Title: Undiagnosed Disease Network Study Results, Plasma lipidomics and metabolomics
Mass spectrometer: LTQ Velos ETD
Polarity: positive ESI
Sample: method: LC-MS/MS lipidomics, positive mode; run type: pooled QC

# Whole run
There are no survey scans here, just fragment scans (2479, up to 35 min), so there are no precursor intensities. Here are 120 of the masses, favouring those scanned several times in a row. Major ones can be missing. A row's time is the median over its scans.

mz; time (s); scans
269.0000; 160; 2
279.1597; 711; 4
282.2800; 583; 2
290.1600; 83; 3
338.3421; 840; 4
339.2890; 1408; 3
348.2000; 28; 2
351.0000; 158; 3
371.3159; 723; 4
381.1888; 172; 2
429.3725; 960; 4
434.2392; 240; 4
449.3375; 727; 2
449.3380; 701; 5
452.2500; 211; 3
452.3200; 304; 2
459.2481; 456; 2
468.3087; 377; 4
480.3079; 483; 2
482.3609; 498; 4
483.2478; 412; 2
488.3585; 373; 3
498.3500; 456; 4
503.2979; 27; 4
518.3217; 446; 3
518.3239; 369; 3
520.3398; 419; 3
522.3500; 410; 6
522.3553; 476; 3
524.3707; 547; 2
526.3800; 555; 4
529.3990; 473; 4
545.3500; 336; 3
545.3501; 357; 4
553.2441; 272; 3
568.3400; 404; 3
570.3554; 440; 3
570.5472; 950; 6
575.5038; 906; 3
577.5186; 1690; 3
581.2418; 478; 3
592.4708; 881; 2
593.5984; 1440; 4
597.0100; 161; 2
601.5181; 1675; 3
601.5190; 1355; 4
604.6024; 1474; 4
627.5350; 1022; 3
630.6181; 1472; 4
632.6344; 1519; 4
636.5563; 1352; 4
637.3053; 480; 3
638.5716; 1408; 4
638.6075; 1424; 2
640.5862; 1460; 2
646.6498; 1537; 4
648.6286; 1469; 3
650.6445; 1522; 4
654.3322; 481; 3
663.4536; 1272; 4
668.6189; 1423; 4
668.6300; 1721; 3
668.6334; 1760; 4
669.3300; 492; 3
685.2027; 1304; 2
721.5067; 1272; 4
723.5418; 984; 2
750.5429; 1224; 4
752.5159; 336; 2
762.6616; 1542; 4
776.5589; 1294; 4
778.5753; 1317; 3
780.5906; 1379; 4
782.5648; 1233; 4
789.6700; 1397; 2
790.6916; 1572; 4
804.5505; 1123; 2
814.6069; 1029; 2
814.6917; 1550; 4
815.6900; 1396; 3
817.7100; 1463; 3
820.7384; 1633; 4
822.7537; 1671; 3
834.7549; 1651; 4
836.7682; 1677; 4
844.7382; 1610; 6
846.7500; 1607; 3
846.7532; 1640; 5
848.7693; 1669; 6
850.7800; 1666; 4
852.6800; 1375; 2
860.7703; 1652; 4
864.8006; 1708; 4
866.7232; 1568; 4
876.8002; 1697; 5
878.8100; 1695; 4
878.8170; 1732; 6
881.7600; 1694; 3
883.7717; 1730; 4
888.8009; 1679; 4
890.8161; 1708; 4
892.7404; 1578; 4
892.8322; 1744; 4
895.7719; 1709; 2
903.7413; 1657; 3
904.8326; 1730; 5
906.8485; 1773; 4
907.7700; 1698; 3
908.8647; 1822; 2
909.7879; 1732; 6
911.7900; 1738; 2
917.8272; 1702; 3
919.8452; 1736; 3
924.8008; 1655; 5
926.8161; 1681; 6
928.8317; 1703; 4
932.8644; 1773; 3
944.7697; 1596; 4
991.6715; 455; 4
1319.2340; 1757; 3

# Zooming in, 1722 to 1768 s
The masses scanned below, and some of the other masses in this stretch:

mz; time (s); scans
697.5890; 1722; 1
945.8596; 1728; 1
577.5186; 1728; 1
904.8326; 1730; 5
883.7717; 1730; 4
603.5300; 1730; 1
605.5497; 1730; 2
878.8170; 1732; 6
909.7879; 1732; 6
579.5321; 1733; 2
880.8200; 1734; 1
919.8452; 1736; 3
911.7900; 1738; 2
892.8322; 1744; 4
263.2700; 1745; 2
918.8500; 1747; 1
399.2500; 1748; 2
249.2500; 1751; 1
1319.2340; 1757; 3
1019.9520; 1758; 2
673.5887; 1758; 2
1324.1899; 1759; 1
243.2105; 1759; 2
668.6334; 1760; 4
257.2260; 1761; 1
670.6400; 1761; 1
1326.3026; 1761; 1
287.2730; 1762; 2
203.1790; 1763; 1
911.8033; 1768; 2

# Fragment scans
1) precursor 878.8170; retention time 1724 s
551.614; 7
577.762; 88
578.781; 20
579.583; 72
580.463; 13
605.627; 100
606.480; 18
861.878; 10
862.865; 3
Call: Ion formula probably C55H108NO6+. A better scan would help confirm this.

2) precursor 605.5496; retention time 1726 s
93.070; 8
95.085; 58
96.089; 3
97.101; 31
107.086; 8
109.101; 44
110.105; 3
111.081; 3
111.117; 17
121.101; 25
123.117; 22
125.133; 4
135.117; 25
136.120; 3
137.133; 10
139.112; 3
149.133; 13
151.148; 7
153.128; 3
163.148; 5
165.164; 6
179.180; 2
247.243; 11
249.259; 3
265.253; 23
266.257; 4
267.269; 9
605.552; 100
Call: Composition C39H73O4+; not identified further. Likely class: Glycerolipids.
Fragment ions:
- 93.070: C7H9+
- 95.085: C7H11+
- 97.101: C7H13+
- 107.086: C8H11+
- 109.101: C8H13+
- 111.081: C7H11O+
- 111.117: C8H15+
- 121.101: C9H13+
- 123.117: C9H15+
- 125.133: C9H17+
- 135.117: C10H15+
- 137.133: C10H17+
- 139.112: C9H15O+
- 149.133: C11H17+
- 151.148: C11H19+
- 153.128: C10H17O+
- 163.148: C12H19+
- 165.164: C12H21+
- 247.243: C18H31+
- 249.259: C18H33+
- 265.253: C18H33O+
- 267.269: C18H35O+
- 605.552: C39H73O4+ precursor

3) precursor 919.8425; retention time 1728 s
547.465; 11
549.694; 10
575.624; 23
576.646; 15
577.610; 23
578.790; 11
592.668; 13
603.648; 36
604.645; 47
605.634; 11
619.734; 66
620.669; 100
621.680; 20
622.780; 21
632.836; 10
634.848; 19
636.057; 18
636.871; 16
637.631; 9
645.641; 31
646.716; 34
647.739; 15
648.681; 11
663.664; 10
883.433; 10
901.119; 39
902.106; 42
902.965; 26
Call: Ion formula probably C57H111N2O6+. This ion alone may not settle the call.

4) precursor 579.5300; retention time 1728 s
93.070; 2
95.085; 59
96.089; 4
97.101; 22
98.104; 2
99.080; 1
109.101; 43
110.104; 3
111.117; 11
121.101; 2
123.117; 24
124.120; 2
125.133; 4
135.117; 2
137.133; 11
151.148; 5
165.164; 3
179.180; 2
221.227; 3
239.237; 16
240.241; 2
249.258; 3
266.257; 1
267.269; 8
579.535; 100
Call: By mass alone: 165.164 C12H21+, 151.148 C11H19+, 137.133 C10H17+, 125.133 C9H17+, 123.117 C9H15+, 111.117 C8H15+, 109.101 C8H13+, 97.101 C7H13+, 95.085 C7H11+. No formula scored well. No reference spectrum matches.

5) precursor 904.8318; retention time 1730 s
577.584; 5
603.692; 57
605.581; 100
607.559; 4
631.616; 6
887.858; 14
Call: Ion formula probably C57H110NO6+. A better scan would help confirm this. Much of the strong signal is not assigned to this ion.

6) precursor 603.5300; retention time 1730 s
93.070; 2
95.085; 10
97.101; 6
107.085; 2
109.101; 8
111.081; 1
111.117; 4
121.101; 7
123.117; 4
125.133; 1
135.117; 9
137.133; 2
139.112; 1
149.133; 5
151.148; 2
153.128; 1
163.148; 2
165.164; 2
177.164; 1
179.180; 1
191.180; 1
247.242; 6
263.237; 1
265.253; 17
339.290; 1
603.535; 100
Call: Ion C39H71O4+, likely [M+H-H2O]+ of C39H72O5; structure open. Likely class: Glycerolipids.
Fragment ions:
- 93.070: C7H9+
- 95.085: C7H11+
- 97.101: C7H13+
- 107.085: C8H11+
- 109.101: C8H13+
- 111.081: C7H11O+
- 111.117: C8H15+
- 121.101: C9H13+
- 123.117: C9H15+
- 135.117: C10H15+
- 137.133: C10H17+
- 139.112: C9H15O+
- 149.133: C11H17+
- 151.148: C11H19+
- 153.128: C10H17O+
- 163.148: C12H19+
- 165.164: C12H21+
- 177.164: C13H21+
- 179.180: C13H23+
- 247.242: C18H31+
- 263.237: C18H31O+
- 265.253: C18H33O+
- 339.290: C21H39O3+
- 603.535: C39H71O4+ precursor

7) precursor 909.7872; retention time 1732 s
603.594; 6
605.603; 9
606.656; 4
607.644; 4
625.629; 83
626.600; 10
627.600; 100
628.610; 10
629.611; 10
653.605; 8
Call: Composition C57H106NaO6+; not identified further. A better scan would help confirm this.

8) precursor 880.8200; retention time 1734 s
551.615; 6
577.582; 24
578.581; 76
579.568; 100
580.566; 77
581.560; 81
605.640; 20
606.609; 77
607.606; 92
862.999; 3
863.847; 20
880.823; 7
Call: Ion formula probably C55H108NO6+. What was isolated is the M+2 isotope of that ion.

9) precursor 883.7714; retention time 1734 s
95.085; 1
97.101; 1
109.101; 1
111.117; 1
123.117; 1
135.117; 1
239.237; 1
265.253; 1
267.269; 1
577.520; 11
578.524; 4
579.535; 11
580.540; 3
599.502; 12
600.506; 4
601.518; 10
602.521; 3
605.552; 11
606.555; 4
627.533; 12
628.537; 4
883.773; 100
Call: Ion C55H104NaO6+, likely [M+Na]+ of C55H104O6; structure open. Likely class: Glycerolipids.
Fragment ions:
- 95.085: C7H11+
- 97.101: C7H13+
- 109.101: C8H13+
- 111.117: C8H15+
- 123.117: C9H15+
- 135.117: C10H15+
- 239.237: C16H31O+
- 265.253: C18H33O+
- 267.269: C18H35O+
- 577.520: C37H69O4+
- 599.502: C37H68NaO4+
- 605.552: C39H73O4+
- 627.533: C39H72NaO4+
- 883.773: C55H104NaO6+ precursor

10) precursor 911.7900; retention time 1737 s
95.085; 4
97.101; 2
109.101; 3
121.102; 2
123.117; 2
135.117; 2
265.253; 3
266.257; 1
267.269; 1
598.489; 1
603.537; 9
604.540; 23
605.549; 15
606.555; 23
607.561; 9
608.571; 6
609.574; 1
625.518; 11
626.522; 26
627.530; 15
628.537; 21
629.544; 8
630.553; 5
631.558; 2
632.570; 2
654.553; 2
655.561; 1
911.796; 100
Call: Ion formula probably C57H106NaO6+.

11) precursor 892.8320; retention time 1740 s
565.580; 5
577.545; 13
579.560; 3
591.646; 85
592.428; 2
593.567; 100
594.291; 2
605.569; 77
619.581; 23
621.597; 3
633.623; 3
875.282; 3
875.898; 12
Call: Ion formula probably C56H110NO6+.

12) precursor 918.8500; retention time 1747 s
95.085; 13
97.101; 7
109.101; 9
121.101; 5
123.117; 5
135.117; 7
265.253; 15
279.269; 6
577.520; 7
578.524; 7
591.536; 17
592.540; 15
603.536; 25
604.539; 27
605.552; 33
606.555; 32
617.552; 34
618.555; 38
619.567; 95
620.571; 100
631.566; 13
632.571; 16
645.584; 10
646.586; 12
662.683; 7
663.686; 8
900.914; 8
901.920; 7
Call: triacylglycerol; TG 55:2; C58H108O6; [M+NH4]+.
Fragment ions:
- 95.085: C7H11+
- 97.101: C7H13+
- 109.101: C8H13+
- 121.101: C9H13+
- 123.117: C9H15+
- 135.117: C10H15+
- 265.253: C18H33O+
- 279.269: C19H35O+
- 577.520: C37H69O4+
- 591.536: C38H71O4+
- 603.536: C39H71O4+
- 605.552: C39H73O4+
- 617.552: C40H73O4+
- 619.567: C40H75O4+
- 631.566: C41H75O4+
- 645.584: C42H77O4+
- 662.683: C44H88NO2+

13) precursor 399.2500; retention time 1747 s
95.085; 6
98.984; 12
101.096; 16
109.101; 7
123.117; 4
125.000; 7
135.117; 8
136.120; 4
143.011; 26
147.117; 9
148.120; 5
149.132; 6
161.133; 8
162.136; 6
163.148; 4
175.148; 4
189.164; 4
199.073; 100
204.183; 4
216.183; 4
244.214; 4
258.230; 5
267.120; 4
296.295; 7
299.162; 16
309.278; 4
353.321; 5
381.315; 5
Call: [M+H]+ of C18H39O7P; probably Tri(butoxyethyl)phosphate, CCCCOCCOP(=O)(OCCOCCCC)OCCOCCCC or a near isomer.
Fragment ions:
- 95.085: C7H11+
- 98.984: H4O4P+
- 101.096: C6H13O+
- 109.101: C8H13+
- 125.000: C2H6O4P+
- 135.117: C10H15+
- 143.011: C2H8O5P+
- 147.117: C11H15+
- 149.132: C11H17+
- 161.133: C12H17+
- 199.073: C6H16O5P+
- 299.162: C12H28O6P+
Possible structures for C18H39O7P [M+H]+ (probability):
- 39% Tri(butoxyethyl)phosphate, CCCCOCCOP(=O)(OCCOCCCC)OCCOCCCC
- 61% none of these

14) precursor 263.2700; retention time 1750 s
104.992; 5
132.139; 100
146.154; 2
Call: Ion formula probably C14H35N2O2+.
Fragment ions:
- 132.139: C7H18NO+

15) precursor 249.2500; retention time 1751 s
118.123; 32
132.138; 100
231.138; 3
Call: No formula scored well. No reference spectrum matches.

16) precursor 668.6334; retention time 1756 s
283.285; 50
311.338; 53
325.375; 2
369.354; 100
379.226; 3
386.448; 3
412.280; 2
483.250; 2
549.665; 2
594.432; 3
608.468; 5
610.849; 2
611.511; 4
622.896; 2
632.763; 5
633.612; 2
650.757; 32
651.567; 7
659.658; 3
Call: Level 3: CE 18:1 | C45H78O2 | [M+NH4]+.

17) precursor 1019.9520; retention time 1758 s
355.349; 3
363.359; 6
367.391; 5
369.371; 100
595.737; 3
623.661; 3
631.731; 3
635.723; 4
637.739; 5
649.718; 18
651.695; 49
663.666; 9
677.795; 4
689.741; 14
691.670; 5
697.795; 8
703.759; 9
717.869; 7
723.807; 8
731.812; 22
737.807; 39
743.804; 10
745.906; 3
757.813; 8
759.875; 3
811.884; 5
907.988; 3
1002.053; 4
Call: Ion formula probably C72H123O2+. A better scan would help confirm this.

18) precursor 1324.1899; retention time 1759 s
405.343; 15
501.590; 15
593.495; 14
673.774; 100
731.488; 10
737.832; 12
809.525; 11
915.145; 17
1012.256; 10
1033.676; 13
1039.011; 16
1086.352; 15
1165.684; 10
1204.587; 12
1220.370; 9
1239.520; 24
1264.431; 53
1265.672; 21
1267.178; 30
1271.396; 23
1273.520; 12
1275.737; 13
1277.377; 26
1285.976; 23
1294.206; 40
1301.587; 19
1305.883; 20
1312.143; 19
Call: Ion formula probably C90H156NaO4+. This ion alone may not settle the call.

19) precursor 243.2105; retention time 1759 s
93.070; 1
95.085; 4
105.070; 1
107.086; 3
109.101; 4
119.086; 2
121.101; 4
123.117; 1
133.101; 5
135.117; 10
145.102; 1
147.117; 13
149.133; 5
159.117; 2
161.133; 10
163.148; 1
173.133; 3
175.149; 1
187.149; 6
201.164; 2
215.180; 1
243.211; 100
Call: Composition C18H27+; not identified further.
Fragment ions:
- 93.070: C7H9+
- 95.085: C7H11+
- 105.070: C8H9+
- 107.086: C8H11+
- 109.101: C8H13+
- 119.086: C9H11+
- 121.101: C9H13+
- 123.117: C9H15+
- 133.101: C10H13+
- 135.117: C10H15+
- 145.102: C11H13+
- 147.117: C11H15+
- 149.133: C11H17+
- 159.117: C12H15+
- 161.133: C12H17+
- 163.148: C12H19+
- 173.133: C13H17+
- 175.149: C13H19+
- 187.149: C14H19+
- 201.164: C15H21+
- 215.180: C16H23+
- 243.211: C18H27+ precursor

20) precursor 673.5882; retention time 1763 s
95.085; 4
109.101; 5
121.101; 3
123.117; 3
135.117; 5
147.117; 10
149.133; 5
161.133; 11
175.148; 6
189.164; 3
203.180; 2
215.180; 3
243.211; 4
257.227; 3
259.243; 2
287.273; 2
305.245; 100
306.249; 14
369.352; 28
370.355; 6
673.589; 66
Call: Elutes with scan 16, and together they fit one molecule, C45H78O2, as [M+NH4]+ there and [M+Na]+ here. The ion is then C45H78NaO2+.
Fragment ions:
- 95.085: C7H11+
- 109.101: C8H13+
- 135.117: C10H15+
- 147.117: C11H15+
- 149.133: C11H17+
- 161.133: C12H17+
- 175.148: C13H19+
- 305.245: C18H34NaO2+
- 369.352: C27H45+
- 673.589: C45H78NaO2+ precursor

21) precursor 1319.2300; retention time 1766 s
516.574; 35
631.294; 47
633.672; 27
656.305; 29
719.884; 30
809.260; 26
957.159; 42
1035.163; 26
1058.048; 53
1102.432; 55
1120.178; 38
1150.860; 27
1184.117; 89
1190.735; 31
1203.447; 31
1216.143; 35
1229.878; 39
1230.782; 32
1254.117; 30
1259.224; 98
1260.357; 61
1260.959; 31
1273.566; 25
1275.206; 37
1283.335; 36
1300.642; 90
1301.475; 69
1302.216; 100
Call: Ion formula probably C90H160NO4+. This ion alone may not settle the call.

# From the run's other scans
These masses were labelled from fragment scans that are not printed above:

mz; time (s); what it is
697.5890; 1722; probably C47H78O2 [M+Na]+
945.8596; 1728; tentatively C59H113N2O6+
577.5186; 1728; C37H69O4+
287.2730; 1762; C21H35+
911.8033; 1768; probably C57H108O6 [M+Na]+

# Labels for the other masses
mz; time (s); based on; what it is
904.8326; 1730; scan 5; tentatively C57H110NO6+ (the spectrum may be mixed)
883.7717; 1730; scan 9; probably C55H104O6 [M+Na]+
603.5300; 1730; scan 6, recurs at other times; probably C39H72O5 [M+H-H2O]+ (perhaps background, or a peak's tail)
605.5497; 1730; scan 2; C39H73O4+
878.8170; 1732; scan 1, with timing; probably [M+NH4]+ of the molecule that gives 883.7717 (C55H104O6)
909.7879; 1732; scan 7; probably C57H106NaO6+
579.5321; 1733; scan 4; no label
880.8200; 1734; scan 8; perhaps an isotope peak of C55H108NO6+
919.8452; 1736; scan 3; tentatively C57H111N2O6+
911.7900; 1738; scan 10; perhaps an isotope peak of C57H106NaO6+
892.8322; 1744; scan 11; tentatively C56H110NO6+
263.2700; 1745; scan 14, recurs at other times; tentatively C14H35N2O2+ (perhaps background, or a peak's tail)
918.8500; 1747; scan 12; TG 55:2, C58H108O6 [M+NH4]+
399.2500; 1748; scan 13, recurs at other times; likely Tri(butoxyethyl)phosphate or an isomer, C18H39O7P [M+H]+, usually a lab contaminant (perhaps background, or a peak's tail)
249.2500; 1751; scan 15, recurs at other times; no label (perhaps background, or a peak's tail)
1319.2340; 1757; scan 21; tentatively C90H160NO4+
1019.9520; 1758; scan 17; tentatively C72H123O2+
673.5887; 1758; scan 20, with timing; probably [M+Na]+ of the molecule that gives 668.6334 (CE 18:1)
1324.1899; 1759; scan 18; tentatively C90H156NaO4+
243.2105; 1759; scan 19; C18H27+
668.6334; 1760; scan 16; CE 18:1, C45H78O2 [M+NH4]+
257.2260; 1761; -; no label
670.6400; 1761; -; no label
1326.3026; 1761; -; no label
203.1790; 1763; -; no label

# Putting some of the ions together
- At 1730 s, 2 masses probably come from one molecule, C55H104O6: 883.7717 [M+Na]+ and 878.8170 [M+NH4]+.
- At 1760 s, 2 masses probably come from one molecule, CE 18:1 (C45H78O2): 668.6334 [M+NH4]+ and 673.5887 [M+Na]+.